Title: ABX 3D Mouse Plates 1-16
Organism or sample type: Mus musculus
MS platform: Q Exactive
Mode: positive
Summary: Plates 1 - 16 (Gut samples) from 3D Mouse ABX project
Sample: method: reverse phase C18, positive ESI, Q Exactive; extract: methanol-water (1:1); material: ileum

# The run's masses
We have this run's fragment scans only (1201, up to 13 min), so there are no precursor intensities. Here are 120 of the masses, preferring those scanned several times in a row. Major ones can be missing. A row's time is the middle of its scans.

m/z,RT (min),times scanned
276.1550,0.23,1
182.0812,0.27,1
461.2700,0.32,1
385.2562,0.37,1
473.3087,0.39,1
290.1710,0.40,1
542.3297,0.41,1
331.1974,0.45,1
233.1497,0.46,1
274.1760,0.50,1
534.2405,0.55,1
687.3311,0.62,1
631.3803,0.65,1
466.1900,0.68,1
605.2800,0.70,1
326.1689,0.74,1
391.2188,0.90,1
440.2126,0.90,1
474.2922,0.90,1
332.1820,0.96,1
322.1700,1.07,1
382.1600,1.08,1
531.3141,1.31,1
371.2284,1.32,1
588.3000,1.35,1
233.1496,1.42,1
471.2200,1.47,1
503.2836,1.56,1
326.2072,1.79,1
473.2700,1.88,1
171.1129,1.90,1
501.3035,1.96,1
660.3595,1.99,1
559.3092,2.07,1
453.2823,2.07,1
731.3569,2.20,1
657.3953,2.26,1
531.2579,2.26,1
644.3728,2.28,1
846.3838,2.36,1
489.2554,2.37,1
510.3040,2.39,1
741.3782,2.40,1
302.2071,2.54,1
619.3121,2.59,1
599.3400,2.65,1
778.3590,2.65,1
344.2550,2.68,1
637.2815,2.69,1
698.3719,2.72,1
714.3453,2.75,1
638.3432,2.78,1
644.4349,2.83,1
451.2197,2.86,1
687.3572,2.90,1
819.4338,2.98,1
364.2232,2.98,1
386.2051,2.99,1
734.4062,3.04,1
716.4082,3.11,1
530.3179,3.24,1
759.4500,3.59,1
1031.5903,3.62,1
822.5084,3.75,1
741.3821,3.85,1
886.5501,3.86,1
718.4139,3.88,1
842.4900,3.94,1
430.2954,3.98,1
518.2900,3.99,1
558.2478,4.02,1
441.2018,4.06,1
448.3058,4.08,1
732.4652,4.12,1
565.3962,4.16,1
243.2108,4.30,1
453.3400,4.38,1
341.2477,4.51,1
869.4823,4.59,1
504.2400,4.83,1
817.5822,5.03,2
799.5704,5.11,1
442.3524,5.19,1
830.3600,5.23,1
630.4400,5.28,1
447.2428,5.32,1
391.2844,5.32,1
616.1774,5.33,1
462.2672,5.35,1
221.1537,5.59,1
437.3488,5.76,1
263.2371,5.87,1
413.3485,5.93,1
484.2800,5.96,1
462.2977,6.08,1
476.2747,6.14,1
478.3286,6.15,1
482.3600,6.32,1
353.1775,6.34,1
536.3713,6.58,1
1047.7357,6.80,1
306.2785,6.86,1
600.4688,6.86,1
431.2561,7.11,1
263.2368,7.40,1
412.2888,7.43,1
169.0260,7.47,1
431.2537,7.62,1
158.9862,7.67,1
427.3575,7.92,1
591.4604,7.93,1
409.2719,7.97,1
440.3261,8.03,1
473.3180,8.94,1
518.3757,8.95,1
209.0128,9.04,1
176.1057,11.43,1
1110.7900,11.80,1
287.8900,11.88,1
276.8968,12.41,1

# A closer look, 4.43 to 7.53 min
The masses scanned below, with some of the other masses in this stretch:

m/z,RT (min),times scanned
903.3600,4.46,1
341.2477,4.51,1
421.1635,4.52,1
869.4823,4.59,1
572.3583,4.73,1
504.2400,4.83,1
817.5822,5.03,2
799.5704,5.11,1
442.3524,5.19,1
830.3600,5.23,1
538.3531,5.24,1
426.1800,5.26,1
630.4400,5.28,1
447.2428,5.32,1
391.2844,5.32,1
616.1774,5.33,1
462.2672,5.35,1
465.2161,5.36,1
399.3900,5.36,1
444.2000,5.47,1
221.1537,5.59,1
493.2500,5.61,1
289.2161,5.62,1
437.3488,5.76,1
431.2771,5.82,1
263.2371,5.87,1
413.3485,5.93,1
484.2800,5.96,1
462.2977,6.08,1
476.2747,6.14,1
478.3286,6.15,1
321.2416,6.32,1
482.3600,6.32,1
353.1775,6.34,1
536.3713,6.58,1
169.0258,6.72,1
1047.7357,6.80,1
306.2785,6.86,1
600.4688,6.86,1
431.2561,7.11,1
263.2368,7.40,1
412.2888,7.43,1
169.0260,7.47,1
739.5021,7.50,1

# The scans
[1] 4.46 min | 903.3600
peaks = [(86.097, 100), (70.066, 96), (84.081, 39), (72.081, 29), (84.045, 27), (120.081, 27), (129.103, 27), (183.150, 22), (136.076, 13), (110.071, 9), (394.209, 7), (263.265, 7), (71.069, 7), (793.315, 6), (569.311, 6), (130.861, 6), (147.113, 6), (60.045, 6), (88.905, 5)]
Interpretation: Fragments with one fitting formula: 147.113 C6H15N2O2+, 136.076 C8H10NO+, 120.081 C8H10N+, 110.071 C5H8N3+, 86.097 C5H12N+, 84.081 C5H10N+, 84.045 C4H6NO+, 72.081 C4H10N+, 70.066 C4H8N+, 60.045 C2H6NO+. Often a marker: 120.081 (phenylalanine immonium), 86.097 (leucine or isoleucine immonium), 84.081 (lysine or pipecolate immonium); isomers are possible.

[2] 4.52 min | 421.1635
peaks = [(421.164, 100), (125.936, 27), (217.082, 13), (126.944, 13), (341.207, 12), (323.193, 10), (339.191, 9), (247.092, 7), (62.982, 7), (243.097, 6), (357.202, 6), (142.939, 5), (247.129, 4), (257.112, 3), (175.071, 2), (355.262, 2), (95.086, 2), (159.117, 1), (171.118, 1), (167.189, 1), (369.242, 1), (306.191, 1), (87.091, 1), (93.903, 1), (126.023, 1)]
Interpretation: Losses from the precursor: SO3 to 341.207. Fragments with one fitting formula: 159.117 C12H15+, 95.086 C7H11+.

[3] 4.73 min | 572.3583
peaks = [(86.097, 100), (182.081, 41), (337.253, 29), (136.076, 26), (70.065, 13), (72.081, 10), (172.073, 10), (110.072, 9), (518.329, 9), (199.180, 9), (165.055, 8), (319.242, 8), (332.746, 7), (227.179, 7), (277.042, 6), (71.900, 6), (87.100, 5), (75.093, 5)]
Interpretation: Tentative composition C33H50NO7+. Confidence 0.76.
Peaks:
  518.329 = C33H44NO4+ (3 H2O lost)
  337.253 = C24H33O+
  319.242 = C24H31+
  227.179 = C17H23+
  182.081 = C9H12NO3+
  165.055 = C9H9O3+
  136.076 = C8H10NO+
  86.097 = C5H12N+
  72.081 = C4H10N+
  70.065 = C4H8N+

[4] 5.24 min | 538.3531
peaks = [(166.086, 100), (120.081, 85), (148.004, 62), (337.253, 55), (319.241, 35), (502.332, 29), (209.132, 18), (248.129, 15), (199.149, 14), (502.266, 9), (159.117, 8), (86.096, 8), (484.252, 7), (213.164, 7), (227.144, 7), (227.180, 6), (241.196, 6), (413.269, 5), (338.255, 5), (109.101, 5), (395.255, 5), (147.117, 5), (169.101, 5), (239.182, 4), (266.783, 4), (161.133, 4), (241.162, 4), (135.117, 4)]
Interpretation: [M+H-H2O]+ of C33H49NO6; a weak lead is Phe-CA, CC(CCC(=O)NC(Cc1ccccc1)C(=O)O)C1CCC2C3C(O)CC4CC(O)CCC4(C)C3CC(O)C12C or something close to it. Confidence 0.53.
Structure candidates for C33H49NO6 [M+H-H2O]+, most likely first:
  Phe-CA, CC(CCC(=O)NC(Cc1ccccc1)C(=O)O)C1CCC2C3C(O)CC4CC(O)CCC4(C)C3CC(O)C12C (0.17)
  not listed (0.83)
Peaks:
  502.332 = C33H44NO3+ (2 H2O lost)
  413.269 = C26H37O4+ (C7H11NO lost)
  337.253 = C24H33O+
  319.241 = C24H31+
  248.129 = C14H18NO3+
  241.196 = C18H25+
  227.180 = C17H23+
  227.144 = C16H19O+
  213.164 = C16H21+
  209.132 = C16H17+
  199.149 = C15H19+
  169.101 = C13H13+
  166.086 = C9H12NO2+
  161.133 = C12H17+
  159.117 = C12H15+
  147.117 = C11H15+
  120.081 = C8H10N+
  109.101 = C8H13+
  86.096 = C5H12N+

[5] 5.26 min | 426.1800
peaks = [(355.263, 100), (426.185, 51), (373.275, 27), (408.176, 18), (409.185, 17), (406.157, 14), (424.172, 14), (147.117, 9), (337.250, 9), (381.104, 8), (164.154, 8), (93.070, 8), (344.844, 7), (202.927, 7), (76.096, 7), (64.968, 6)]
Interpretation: Fragments with one fitting formula: 147.117 C11H15+, 93.070 C7H9+.

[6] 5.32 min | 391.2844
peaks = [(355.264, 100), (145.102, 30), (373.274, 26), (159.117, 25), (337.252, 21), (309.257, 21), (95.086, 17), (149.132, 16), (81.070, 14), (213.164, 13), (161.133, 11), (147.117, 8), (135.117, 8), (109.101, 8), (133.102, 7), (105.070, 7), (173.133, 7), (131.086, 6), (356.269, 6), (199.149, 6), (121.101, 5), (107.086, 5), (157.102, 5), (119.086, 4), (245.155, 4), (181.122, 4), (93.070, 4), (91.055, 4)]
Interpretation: Ion C24H39O4+, likely [M+H]+ of C24H38O4; structure open. Confidence 0.81. Class: Steroids and steroid derivatives.
Structure candidates for C24H38O4 [M+H]+, most likely first:
  3alpha,12beta-Dihydroxy-5beta-chol-9(11)-en-24-oic Acid, CC(CCC(=O)O)C1CCC2C3CCC4CC(O)CCC4(C)C3=CC(O)C12C (0.15)
  3beta-Hydroxy-11-oxo-5beta-cholan-24-oic Acid, CC(CCC(=O)O)C1CCC2C3CCC4CC(O)CCC4(C)C3C(=O)CC12C (0.08)
  3alpha,7beta-Dihydroxy-5beta-chol-22-en-24-oic Acid, CC(C=CC(=O)O)C1CCC2C3C(O)CC4CC(O)CCC4(C)C3CCC12C (0.06)
  7beta-Hydroxy-12-oxo-5beta-cholan-24-oic Acid, CC(CCC(=O)O)C1CCC2C3C(O)CC4CCCCC4(C)C3CC(=O)C12C (0.05)
  3beta,6beta-Dihydroxychol-4-en-24-oic Acid, CC(CCC(=O)O)C1CCC2C3CC(O)C4=CC(O)CCC4(C)C3CCC12C (0.04)
  not listed (0.62)
Peaks:
  373.274 = C24H37O3+ (H2O lost)
  355.264 = C24H35O2+ (2 H2O lost)
  337.252 = C24H33O+ (3 H2O lost)
  309.257 = C23H33+
  213.164 = C16H21+ (C8H18O4 lost)
  199.149 = C15H19+ (C9H20O4 lost)
  173.133 = C13H17+
  161.133 = C12H17+
  159.117 = C12H15+
  157.102 = C12H13+
  149.132 = C11H17+
  147.117 = C11H15+
  145.102 = C11H13+
  135.117 = C10H15+
  133.102 = C10H13+
  131.086 = C10H11+
  121.101 = C9H13+
  119.086 = C9H11+
  109.101 = C8H13+
  107.086 = C8H11+
  105.070 = C8H9+
  95.086 = C7H11+
  81.070 = C6H9+

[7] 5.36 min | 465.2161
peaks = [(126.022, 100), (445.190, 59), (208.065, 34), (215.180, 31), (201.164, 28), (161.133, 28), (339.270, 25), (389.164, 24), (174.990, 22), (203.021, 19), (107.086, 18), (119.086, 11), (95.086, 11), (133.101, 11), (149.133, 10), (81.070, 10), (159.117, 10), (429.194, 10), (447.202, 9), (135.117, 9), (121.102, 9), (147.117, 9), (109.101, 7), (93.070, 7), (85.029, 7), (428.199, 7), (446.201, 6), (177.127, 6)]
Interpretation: Fragments with one fitting formula: 161.133 C12H17+, 159.117 C12H15+, 149.133 C11H17+, 147.117 C11H15+, 135.117 C10H15+, 133.101 C10H13+, 121.102 C9H13+, 119.086 C9H11+, 109.101 C8H13+, 107.086 C8H11+, 95.086 C7H11+, 93.070 C7H9+, 85.029 C4H5O2+, 81.070 C6H9+.

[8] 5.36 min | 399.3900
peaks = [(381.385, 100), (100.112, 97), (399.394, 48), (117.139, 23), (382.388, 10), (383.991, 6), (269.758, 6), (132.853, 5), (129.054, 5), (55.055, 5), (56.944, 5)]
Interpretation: Fragments with one fitting formula: 117.139 C6H17N2+, 100.112 C6H14N+.

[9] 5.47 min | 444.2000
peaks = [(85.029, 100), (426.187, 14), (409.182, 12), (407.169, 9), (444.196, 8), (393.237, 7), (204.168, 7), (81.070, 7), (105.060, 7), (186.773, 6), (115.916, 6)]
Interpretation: Fragments with one fitting formula: 85.029 C4H5O2+, 81.070 C6H9+.

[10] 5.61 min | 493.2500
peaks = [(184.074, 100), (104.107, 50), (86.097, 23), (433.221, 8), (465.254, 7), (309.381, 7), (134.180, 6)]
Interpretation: Fragments with one fitting formula: 104.107 C5H14NO+, 86.097 C5H12N+. Often a marker: 104.107 (choline); isomers are possible.

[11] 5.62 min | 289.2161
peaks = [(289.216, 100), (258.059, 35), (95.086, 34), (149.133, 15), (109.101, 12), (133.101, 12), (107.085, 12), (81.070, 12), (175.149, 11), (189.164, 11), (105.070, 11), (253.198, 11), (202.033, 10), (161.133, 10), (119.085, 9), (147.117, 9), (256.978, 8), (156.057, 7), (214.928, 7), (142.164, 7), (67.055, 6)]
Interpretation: Ion formula C19H29O2+; adduct and structure open. Confidence 0.99.
Structure candidates for C19H28O2 [M+H]+, most likely first:
  CC1CCC23OC12CCC1C3CC=C2CC(O)CCC21C (0.08)
  CC1(C)CCCC2(C)C3CC=C(C=O)C(CO)=C3CCC12 (0.06)
  CC12CCC3C(CC=C4CC(O)CCC43C)C1CC=C2O (0.05)
  not listed (0.81)
Peaks:
  289.216 = precursor
  189.164 = C14H21+ (C5H8O2 lost)
  175.149 = C13H19+ (C6H10O2 lost)
  161.133 = C12H17+ (C7H12O2 lost)
  149.133 = C11H17+ (C8H12O2 lost)
  147.117 = C11H15+ (C8H14O2 lost)
  133.101 = C10H13+ (C9H16O2 lost)
  119.085 = C9H11+ (C10H18O2 lost)
  109.101 = C8H13+ (C11H16O2 lost)
  107.085 = C8H11+ (C11H18O2 lost)
  105.070 = C8H9+ (C11H20O2 lost)
  95.086 = C7H11+ (C12H18O2 lost)
  81.070 = C6H9+
  67.055 = C5H7+

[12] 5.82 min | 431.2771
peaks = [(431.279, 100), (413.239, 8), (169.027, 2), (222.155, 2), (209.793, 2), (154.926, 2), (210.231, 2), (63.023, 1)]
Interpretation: Tentative composition C24H40NaO5+. Another ion of the same compound would help confirm this.

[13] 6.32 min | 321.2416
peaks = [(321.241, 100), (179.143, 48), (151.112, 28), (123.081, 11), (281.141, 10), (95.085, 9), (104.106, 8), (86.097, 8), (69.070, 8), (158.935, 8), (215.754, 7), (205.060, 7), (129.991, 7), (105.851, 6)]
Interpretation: Fragments with one fitting formula: 151.112 C10H15O+, 123.081 C8H11O+, 95.085 C7H11+, 86.097 C5H12N+, 69.070 C5H9+. Often a marker: 86.097 (leucine or isoleucine immonium); isomers are possible.

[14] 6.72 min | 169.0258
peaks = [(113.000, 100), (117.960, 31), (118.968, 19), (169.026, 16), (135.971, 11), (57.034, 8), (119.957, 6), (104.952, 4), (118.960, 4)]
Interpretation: Ion C4H10O5P+, likely [M+H]+ of C4H9O5P; structure open. Confidence 0.84. Class: Organic phosphoric acids and derivatives. This scan alone may not settle the call.
Structure candidates for C4H9O5P [M+H]+, most likely first:
  methyl oxiran-2-ylmethyl hydrogen phosphate, COP(=O)(O)OCC1CO1 (0.12)
  COP1(=O)OCC(O)CO1 (0.03)
  not listed (0.85)
Peaks:
  169.026 = precursor
  113.000 = CH6O4P+ (C3H4O lost)
  57.034 = C3H5O+ (CH5O4P lost)

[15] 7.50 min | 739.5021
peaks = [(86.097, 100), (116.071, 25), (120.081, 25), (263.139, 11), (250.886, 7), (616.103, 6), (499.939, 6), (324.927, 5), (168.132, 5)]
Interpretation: Ion C42H67N4O7+, likely [M+H]+ of C42H66N4O7; structure open. Confidence 0.90.
Structure candidates for C42H66N4O7 [M+H]+, most likely first:
  CCCCCC=CCC=CCCCCCCCC(=O)NC(C(=O)NC(C(=O)NC(Cc1ccccc1)C(=O)N1CCCC1C(=O)O)C(C)CC)C(C)O (in silico) (0.18)
  not listed (0.82)
Peaks:
  263.139 = C14H19N2O3+
  120.081 = C8H10N+
  116.071 = C5H10NO2+
  86.097 = C5H12N+

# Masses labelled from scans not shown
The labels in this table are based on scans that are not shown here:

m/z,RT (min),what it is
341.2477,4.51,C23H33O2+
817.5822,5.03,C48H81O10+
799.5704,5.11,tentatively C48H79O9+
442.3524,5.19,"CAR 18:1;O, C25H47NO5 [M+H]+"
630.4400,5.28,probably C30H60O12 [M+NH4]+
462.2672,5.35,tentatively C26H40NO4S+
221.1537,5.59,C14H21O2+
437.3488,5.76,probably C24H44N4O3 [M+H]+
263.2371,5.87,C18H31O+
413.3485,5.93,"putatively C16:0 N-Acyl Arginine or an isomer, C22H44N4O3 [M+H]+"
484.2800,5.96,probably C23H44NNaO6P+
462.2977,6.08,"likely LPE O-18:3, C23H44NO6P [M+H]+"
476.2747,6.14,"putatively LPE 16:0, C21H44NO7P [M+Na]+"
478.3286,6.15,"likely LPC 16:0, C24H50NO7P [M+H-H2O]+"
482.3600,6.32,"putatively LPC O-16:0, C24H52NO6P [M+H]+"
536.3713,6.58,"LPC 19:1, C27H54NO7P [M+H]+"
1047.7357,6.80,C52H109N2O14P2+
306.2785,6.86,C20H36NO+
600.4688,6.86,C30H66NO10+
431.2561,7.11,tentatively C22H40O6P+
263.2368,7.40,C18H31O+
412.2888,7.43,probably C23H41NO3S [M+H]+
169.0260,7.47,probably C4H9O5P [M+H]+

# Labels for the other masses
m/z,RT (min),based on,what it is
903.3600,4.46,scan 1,unknown
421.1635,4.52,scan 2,unknown
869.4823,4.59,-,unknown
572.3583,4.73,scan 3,tentatively C33H50NO7+
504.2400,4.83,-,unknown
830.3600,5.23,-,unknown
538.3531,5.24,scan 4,"tentatively Phe-CA or an isomer, C33H49NO6 [M+H-H2O]+"
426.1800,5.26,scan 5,unknown
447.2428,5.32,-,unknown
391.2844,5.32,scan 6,probably C24H38O4 [M+H]+
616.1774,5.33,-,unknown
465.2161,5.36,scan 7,unknown
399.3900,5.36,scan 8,unknown
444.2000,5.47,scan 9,unknown
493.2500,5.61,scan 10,unknown
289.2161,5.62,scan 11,C19H29O2+
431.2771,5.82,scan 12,tentatively C24H40NaO5+
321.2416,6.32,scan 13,unknown
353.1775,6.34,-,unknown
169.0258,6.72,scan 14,probably C4H9O5P [M+H]+
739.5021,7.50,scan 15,probably C42H66N4O7 [M+H]+